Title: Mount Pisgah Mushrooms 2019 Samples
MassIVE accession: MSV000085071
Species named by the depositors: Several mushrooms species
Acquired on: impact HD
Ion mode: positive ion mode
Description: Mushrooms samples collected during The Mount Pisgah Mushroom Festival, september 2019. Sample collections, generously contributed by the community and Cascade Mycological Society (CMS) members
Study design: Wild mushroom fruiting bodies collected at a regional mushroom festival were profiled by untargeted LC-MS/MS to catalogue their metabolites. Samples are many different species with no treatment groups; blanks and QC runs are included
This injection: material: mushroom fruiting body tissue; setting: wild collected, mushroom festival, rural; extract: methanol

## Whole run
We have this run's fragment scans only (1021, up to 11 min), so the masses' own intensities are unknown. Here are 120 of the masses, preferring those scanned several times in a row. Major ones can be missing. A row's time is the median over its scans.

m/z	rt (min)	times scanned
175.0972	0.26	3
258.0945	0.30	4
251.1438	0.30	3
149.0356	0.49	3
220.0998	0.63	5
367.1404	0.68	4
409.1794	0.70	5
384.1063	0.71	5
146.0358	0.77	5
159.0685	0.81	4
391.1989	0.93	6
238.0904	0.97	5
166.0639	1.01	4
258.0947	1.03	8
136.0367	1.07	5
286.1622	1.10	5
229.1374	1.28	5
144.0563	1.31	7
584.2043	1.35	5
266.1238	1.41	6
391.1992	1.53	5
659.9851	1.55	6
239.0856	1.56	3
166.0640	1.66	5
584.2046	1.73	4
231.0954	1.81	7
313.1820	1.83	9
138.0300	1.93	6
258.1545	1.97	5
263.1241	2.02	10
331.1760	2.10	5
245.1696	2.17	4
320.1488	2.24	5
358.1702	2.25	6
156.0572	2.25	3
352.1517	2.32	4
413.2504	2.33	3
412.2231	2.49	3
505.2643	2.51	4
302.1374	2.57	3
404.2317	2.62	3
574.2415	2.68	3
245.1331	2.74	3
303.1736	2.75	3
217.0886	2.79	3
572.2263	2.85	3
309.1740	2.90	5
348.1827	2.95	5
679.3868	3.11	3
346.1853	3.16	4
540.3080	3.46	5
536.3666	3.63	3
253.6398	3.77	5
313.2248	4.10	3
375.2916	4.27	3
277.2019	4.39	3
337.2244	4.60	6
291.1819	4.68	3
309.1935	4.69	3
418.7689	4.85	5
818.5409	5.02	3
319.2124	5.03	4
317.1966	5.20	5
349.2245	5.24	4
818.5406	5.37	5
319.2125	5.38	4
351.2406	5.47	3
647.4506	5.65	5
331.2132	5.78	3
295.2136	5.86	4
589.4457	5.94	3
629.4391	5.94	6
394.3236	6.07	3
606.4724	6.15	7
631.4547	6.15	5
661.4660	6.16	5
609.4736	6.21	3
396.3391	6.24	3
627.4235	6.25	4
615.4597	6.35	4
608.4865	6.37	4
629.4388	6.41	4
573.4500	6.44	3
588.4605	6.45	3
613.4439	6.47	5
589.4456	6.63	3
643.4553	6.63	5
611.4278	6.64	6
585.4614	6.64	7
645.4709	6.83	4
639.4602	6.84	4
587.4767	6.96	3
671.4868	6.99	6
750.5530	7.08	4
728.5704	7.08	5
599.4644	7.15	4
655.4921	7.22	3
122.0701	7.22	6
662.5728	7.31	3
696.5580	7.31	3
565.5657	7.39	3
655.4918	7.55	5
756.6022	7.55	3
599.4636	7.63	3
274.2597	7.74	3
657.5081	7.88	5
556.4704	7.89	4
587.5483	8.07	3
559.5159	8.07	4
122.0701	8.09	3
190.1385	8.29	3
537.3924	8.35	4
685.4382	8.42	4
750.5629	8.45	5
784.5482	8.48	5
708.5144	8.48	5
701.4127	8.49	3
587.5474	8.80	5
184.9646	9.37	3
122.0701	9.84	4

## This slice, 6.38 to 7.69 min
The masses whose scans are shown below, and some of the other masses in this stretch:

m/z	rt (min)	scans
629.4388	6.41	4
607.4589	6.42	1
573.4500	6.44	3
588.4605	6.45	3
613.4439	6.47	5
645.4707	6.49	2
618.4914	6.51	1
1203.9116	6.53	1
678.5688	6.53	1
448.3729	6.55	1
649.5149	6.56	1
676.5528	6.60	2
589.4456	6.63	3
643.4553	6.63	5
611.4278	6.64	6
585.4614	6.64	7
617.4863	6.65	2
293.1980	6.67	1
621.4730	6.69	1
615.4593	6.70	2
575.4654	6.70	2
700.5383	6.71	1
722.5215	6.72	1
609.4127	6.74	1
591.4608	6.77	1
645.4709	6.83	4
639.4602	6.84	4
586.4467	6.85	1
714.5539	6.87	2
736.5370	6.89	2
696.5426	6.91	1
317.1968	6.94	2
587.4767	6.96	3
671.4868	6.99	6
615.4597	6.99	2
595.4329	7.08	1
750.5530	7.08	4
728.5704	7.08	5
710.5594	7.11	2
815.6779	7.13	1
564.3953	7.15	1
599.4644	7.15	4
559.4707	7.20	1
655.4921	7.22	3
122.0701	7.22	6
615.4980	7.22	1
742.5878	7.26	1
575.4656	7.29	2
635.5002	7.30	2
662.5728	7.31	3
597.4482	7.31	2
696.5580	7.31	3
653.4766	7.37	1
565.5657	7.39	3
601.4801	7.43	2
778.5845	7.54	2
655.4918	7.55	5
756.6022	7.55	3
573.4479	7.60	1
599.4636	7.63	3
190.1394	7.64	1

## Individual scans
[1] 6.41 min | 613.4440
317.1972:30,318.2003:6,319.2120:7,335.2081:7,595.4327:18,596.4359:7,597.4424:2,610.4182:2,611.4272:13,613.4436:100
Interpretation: Best ion formula, uncertain: C38H61O6+. A better scan would help confirm this. (p = 0.78).
Peak formulas, by exact mass:
- m/z 317.1972 C16H29O6+
- m/z 319.2120 C16H31O6+
- m/z 595.4327 C38H59O5+ (H2O lost)
- m/z 613.4436 C38H61O6+ (precursor)

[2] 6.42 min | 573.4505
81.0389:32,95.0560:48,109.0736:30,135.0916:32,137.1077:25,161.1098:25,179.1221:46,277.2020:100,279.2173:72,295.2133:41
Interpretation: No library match. Formula: undetermined. Small ions: 137.1077 C8H13N2+, 135.0916 C8H11N2+.

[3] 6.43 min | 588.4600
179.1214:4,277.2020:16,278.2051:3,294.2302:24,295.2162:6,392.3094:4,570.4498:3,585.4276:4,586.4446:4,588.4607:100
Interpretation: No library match. Formula: undetermined. Neutral losses: H2O to 570.4498.

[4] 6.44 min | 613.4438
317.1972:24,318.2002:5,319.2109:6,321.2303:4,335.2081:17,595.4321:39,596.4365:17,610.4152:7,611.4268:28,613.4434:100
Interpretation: Best ion formula, uncertain: C38H61O6+. A better scan would help confirm this.

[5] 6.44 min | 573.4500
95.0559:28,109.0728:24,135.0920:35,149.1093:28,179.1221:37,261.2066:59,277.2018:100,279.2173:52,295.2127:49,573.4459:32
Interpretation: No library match. Formula: undetermined. Small ions: 135.0920 C8H11N2+.

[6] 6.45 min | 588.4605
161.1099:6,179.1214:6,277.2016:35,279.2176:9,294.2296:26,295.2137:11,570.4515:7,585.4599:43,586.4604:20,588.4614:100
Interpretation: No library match. Formula: undetermined.

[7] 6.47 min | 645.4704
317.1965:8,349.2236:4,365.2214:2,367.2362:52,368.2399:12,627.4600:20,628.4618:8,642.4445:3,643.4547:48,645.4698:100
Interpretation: Ion C37H66NaO7+, likely [M+Na]+ of C37H66O7; structure open.

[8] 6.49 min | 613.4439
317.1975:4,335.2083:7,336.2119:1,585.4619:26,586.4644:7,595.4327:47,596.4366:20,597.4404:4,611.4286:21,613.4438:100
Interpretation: Best ion formula, uncertain: C38H61O6+. A better scan would help confirm this.

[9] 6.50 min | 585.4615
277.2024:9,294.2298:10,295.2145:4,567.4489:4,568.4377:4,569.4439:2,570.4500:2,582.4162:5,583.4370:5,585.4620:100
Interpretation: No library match. Formula: undetermined. Neutral losses: H2O to 567.4489.

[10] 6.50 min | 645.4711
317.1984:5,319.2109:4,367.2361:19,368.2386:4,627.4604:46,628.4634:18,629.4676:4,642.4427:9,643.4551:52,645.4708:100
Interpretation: Ion C37H66NaO7+, likely [M+Na]+ of C37H66O7; structure open.

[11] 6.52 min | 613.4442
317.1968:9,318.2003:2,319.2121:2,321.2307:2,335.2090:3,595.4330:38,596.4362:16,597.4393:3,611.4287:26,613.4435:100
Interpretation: Best ion formula, uncertain: C38H61O6+. A better scan would help confirm this. (p = 0.73).
Peak formulas, by exact mass:
- m/z 317.1968 C16H29O6+
- m/z 319.2121 C16H31O6+
- m/z 595.4330 C38H59O5+ (H2O lost)
- m/z 613.4435 C38H61O6+ (precursor)

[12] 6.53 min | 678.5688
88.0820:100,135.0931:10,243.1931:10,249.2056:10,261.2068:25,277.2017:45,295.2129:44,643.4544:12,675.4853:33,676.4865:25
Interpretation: Best ion formula, uncertain: C41H76NO6+. Much of the strong signal is not assigned to this ion.

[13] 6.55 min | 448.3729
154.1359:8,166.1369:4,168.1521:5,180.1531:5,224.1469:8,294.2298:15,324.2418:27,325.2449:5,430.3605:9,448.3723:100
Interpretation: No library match. Formula: undetermined. Neutral losses: H2O to 430.3605.

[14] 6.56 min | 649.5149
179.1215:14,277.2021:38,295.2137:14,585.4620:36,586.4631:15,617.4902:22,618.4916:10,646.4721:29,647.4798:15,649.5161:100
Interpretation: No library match. Formula: undetermined.

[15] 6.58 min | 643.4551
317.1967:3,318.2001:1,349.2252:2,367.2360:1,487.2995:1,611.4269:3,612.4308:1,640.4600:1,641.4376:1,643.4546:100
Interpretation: Ion C37H64NaO7+, likely [M+Na]+ of C37H64O7; structure open. (p = 0.73).
Peak formulas, by exact mass:
- m/z 317.1967 C16H29O6+
- m/z 611.4269 C36H60NaO6+ (CH4O lost)
- m/z 643.4546 C37H64NaO7+ (precursor)

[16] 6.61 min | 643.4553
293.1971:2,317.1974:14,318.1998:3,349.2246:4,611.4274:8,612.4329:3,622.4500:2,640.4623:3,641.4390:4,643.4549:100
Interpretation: Ion C37H64NaO7+, likely [M+Na]+ of C37H64O7; structure open. (p = 0.70).
Peak formulas, by exact mass:
- m/z 293.1971 C14H29O6+
- m/z 317.1974 C16H29O6+
- m/z 611.4274 C36H60NaO6+ (CH4O lost)
- m/z 643.4549 C37H64NaO7+ (precursor)

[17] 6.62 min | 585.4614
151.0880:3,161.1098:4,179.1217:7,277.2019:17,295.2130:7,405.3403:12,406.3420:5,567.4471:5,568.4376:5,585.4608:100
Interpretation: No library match. Formula: undetermined.

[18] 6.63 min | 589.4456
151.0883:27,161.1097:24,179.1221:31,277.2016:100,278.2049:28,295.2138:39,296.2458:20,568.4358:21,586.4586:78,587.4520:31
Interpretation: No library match. Formula: undetermined.

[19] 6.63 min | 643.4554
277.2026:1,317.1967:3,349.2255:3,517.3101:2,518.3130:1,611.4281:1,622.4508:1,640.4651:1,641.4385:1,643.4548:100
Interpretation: Best ion formula, uncertain: C37H64NaO7+. A better scan would help confirm this.

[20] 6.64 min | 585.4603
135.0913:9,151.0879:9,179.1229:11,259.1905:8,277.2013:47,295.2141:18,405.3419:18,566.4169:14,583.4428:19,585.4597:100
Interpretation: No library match. Formula: undetermined. Small ions: 135.0913 C8H11N2+.

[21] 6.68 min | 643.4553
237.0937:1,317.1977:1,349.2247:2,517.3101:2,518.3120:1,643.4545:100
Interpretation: Best ion formula, uncertain: C37H64NaO7+. A better scan would help confirm this.

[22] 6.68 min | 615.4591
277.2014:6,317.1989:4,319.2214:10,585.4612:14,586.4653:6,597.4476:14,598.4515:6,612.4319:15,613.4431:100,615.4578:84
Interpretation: C33H63N2O8+ fits the precursor's mass; [M+H]+ of C33H62N2O8. Structure not assigned.
Peak formulas, by exact mass:
- m/z 277.2014 C14H29O5+
- m/z 319.2214 C15H31N2O5+
- m/z 597.4476 C33H61N2O7+ (H2O lost)
- m/z 615.4578 C33H63N2O8+ (precursor)

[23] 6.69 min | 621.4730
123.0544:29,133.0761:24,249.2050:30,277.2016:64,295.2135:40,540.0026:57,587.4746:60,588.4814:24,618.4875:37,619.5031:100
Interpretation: Comes out with scan 15, and together they fit one molecule, C37H64O7, as [M+Na]+ there and [M+H]+ here. From this scan alone: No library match. Formula: undetermined. Small ions: 133.0761 C8H9N2+.

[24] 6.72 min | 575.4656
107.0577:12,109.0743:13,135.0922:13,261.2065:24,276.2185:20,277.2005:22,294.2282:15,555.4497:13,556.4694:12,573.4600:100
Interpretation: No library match. Formula: undetermined.

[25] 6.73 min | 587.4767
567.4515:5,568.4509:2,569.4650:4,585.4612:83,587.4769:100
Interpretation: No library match. Tentative formulas, best first: C36H63N2O4+, score 0.39.

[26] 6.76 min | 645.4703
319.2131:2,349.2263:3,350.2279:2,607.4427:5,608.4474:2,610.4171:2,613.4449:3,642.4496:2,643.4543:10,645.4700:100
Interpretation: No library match. Formula: undetermined. Neutral losses: CH4O to 613.4449.

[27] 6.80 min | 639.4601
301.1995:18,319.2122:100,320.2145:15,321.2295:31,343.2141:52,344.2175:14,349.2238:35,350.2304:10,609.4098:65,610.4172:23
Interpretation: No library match. Tentative formulas, best first: C35H63N2O8+, score 0.29.

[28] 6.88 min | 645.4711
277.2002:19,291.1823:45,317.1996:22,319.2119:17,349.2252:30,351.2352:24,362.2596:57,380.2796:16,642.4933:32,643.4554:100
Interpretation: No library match. Formula: undetermined.

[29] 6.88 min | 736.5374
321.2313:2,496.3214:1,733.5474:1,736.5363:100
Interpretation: A weak lead: HexCer 34:2;O3, C40H75NO9, [M+Na]+. Another ion of the same compound would help confirm this. (p = 0.70).
Peak formulas, by exact mass:
- m/z 321.2313 C19H31NO3+•
- m/z 736.5363 C40H75NNaO9+ (precursor)

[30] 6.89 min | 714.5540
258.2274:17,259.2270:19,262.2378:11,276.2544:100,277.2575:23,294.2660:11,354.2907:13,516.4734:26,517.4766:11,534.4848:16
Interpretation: Appears at about the same time as scan 29, and together they fit one molecule, C40H75NO9, as [M+Na]+ there and [M+H]+ here. Likely the lipid HexCer 34:2;O3 (C40H75NO9, [M+H]+). (p = 0.75).
Peak formulas, by exact mass:
- m/z 259.2270 C15H31O3+
- m/z 262.2378 C14H32NO3+
- m/z 276.2544 C15H34NO3+
- m/z 354.2907 C25H38O+•

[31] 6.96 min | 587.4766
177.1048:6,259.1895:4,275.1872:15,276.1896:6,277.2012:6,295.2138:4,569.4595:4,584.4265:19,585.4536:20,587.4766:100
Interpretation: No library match. Formula: undetermined.

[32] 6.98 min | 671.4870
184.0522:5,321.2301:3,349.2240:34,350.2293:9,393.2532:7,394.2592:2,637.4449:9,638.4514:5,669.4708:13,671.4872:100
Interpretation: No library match. Tentative formulas, best first: C36H67N2O9+, score 0.10.

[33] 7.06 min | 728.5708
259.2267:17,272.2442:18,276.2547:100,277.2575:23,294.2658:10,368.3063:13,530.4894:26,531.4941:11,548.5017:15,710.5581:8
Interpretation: A weak lead: HexCer 35:2;O3, C41H77NO9, [M+H]+. A better scan would help confirm this. (p = 0.70).
Peak formulas, by exact mass:
- m/z 259.2267 C15H31O3+
- m/z 276.2547 C15H34NO3+
- m/z 368.3063 C26H40O+•
- m/z 548.5017 C35H66NO3+ (C6H12O6 lost)
- m/z 710.5581 C41H76NO8+ (H2O lost)

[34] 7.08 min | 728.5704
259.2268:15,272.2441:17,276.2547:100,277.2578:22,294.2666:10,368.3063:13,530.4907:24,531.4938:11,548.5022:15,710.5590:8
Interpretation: Likely the lipid HexCer 35:2;O3 (C41H77NO9, [M+H]+). A better scan would help confirm this. (p = 0.70).
Peak formulas, by exact mass:
- m/z 259.2268 C15H31O3+
- m/z 276.2547 C15H34NO3+
- m/z 368.3063 C26H40O+•
- m/z 548.5022 C35H66NO3+ (C6H12O6 lost)
- m/z 710.5590 C41H76NO8+ (H2O lost)

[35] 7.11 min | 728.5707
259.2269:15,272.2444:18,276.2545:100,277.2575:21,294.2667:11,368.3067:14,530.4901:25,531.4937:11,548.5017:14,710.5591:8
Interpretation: A weak lead: HexCer 35:2;O3, C41H77NO9, [M+H]+. A better scan would help confirm this. (p = 0.69).
Peak formulas, by exact mass:
- m/z 259.2269 C15H31O3+
- m/z 276.2545 C15H34NO3+
- m/z 368.3067 C26H40O+•
- m/z 548.5017 C35H66NO3+ (C6H12O6 lost)
- m/z 710.5591 C41H76NO8+ (H2O lost)

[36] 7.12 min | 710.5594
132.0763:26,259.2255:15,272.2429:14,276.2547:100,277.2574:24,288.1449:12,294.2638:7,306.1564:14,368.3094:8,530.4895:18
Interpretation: Appears at about the same time as scan 34, and the two masses fit one molecule, C41H77NO9, as [M+H]+ there and [M+H-H2O]+ here. From this scan alone: Likely the lipid HexCer 35:3;O2 (C41H75NO8, [M+H]+). A better scan would help confirm this. (p = 0.74).
Peak formulas, by exact mass:
- m/z 259.2255 C15H31O3+
- m/z 276.2547 C15H34NO3+
- m/z 288.1449 C13H22NO6+
- m/z 306.1564 C13H24NO7+

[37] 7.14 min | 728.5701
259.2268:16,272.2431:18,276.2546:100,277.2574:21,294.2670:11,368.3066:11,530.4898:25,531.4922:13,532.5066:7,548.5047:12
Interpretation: A weak lead: HexCer 35:2;O3, C41H77NO9, [M+H]+. A better scan would help confirm this. (p = 0.69).
Peak formulas, by exact mass:
- m/z 259.2268 C15H31O3+
- m/z 276.2546 C15H34NO3+
- m/z 368.3066 C26H40O+•
- m/z 531.4922 C39H63+
- m/z 532.5066 C35H66NO2+ (C6H12O7 lost)
- m/z 548.5047 C35H66NO3+ (C6H12O6 lost)

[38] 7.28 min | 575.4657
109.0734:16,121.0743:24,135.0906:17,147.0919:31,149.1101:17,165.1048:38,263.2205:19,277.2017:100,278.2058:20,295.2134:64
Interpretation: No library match. Formula: undetermined. Small ions: 147.0919 C9H11N2+.

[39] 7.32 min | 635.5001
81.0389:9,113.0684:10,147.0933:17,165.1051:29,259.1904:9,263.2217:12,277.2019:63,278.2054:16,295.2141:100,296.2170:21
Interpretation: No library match. Formula: undetermined.

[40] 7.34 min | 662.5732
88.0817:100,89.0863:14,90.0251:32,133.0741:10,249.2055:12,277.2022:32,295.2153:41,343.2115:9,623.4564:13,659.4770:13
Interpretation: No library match. Formula: undetermined.

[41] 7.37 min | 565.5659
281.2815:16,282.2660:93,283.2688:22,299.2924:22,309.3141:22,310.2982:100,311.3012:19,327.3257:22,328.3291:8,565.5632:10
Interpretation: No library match. Tentative formulas, best first: C36H73N2O2+, score 0.10.

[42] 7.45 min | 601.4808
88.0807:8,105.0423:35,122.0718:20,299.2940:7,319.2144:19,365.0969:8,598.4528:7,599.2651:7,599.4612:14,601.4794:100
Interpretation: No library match. Tentative formulas, best first: C33H65N2O7+, score 0.14.

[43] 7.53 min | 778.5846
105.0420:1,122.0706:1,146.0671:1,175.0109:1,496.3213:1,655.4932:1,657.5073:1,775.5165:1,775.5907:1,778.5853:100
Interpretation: A weak lead: HexCer 37:2;O3, C43H81NO9, [M+Na]+. Another ion of the same compound would help confirm this. (p = 0.62).
Peak formulas, by exact mass:
- m/z 175.0109 C5H5NO6+•
- m/z 655.4932 C41H67O6+
- m/z 778.5853 C43H81NNaO9+ (precursor)

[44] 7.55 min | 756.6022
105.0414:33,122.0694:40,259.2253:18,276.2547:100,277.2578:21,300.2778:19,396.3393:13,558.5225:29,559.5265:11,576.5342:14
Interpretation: Comes out with scan 43, and together they fit one molecule, C43H81NO9, as [M+Na]+ there and [M+H]+ here. Likely the lipid HexCer 37:2;O3 (C43H81NO9, [M+H]+). A better scan would help confirm this. (p = 0.76).
Peak formulas, by exact mass:
- m/z 276.2547 C15H34NO3+
- m/z 396.3393 C28H44O+•
- m/z 558.5225 C37H68NO2+ (C6H14O7 lost)
- m/z 576.5342 C37H70NO3+ (C6H12O6 lost)

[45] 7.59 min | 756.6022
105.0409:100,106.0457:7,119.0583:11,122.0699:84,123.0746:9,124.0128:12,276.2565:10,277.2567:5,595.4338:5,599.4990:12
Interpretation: Appears at about the same time as scan 43, and together they fit one molecule, C43H81NO9, as [M+Na]+ there and [M+H]+ here. So this ion is probably C43H82NO9+.

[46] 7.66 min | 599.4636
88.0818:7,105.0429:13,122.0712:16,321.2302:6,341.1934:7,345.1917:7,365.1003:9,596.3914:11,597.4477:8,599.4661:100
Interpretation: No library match. Formula: undetermined. Small ions: 122.0712 C6H8N3+.

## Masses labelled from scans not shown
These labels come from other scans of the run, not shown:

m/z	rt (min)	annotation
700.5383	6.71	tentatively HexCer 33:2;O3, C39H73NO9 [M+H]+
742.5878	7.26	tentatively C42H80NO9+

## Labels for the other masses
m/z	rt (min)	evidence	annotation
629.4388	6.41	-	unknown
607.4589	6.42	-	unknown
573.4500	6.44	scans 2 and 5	unknown
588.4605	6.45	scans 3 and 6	unknown
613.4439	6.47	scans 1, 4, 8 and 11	tentatively C38H61O6+
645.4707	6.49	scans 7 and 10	probably C37H66O7 [M+Na]+
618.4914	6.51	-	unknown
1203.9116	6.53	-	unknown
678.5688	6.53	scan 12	tentatively C41H76NO6+ (the spectrum may be mixed)
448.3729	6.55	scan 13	unknown
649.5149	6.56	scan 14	unknown
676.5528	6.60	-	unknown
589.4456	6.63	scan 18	unknown
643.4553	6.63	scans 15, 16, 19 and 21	probably C37H64O7 [M+Na]+
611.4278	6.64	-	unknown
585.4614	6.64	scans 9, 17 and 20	unknown
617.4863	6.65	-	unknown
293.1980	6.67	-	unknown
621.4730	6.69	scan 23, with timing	probably [M+H]+ of the molecule that gives 643.4553 (C37H64O7)
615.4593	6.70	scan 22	probably C33H62N2O8 [M+H]+
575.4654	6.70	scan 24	unknown
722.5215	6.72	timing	probably [M+Na]+ of the molecule that gives 700.5383 (tentatively HexCer 33:2;O3)
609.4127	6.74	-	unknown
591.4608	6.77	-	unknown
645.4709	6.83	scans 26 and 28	unknown
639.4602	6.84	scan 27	unknown
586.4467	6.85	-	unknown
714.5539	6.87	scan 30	likely HexCer 34:2;O3, C40H75NO9 [M+H]+
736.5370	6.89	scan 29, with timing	probably [M+Na]+ of the molecule that gives 714.5539 (likely HexCer 34:2;O3)
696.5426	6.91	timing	probably [M+H-H2O]+ of the molecule that gives 714.5539 (likely HexCer 34:2;O3)
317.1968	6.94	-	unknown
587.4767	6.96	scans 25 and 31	unknown
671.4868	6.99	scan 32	unknown
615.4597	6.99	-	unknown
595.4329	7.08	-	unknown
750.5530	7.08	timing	probably [M+Na]+ of the molecule that gives 728.5704 (likely HexCer 35:2;O3)
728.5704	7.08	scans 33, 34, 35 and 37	likely HexCer 35:2;O3, C41H77NO9 [M+H]+
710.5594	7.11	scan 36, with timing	likely HexCer 35:3;O2, C41H75NO8 [M+H]+, though it may just be [M+H-H2O]+ of the molecule that gives 728.5704 (likely HexCer 35:2;O3)
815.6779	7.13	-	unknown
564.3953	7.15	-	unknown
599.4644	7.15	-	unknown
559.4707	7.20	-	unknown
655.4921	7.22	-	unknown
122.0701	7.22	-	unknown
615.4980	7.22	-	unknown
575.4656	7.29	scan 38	unknown
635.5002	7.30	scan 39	unknown
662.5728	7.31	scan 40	unknown
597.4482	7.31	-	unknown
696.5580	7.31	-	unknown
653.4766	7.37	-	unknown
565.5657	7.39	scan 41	unknown
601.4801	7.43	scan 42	unknown
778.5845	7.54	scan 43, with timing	probably [M+Na]+ of the molecule that gives 756.6022 (likely HexCer 37:2;O3)
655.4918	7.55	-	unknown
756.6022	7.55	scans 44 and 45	likely HexCer 37:2;O3, C43H81NO9 [M+H]+
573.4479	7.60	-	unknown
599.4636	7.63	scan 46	unknown
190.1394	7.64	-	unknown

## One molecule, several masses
- At 6.63 min, 2 masses probably come from one molecule, C37H64O7: 643.4553 [M+Na]+ and 621.4730 [M+H]+.
- At 6.71 min, 2 masses probably come from one molecule, tentatively HexCer 33:2;O3 (C39H73NO9): 700.5383 [M+H]+ and 722.5215 [M+Na]+.
- At 6.87 min, 3 masses probably come from one molecule, likely HexCer 34:2;O3 (C40H75NO9): 714.5539 [M+H]+, 736.5370 [M+Na]+ and 696.5426 [M+H-H2O]+.
- At 7.08 min, 2 masses probably come from one molecule, likely HexCer 35:2;O3 (C41H77NO9): 728.5704 [M+H]+ and 750.5530 [M+Na]+.
- At 7.55 min, 2 masses probably come from one molecule, likely HexCer 37:2;O3 (C43H81NO9): 756.6022 [M+H]+ and 778.5845 [M+Na]+.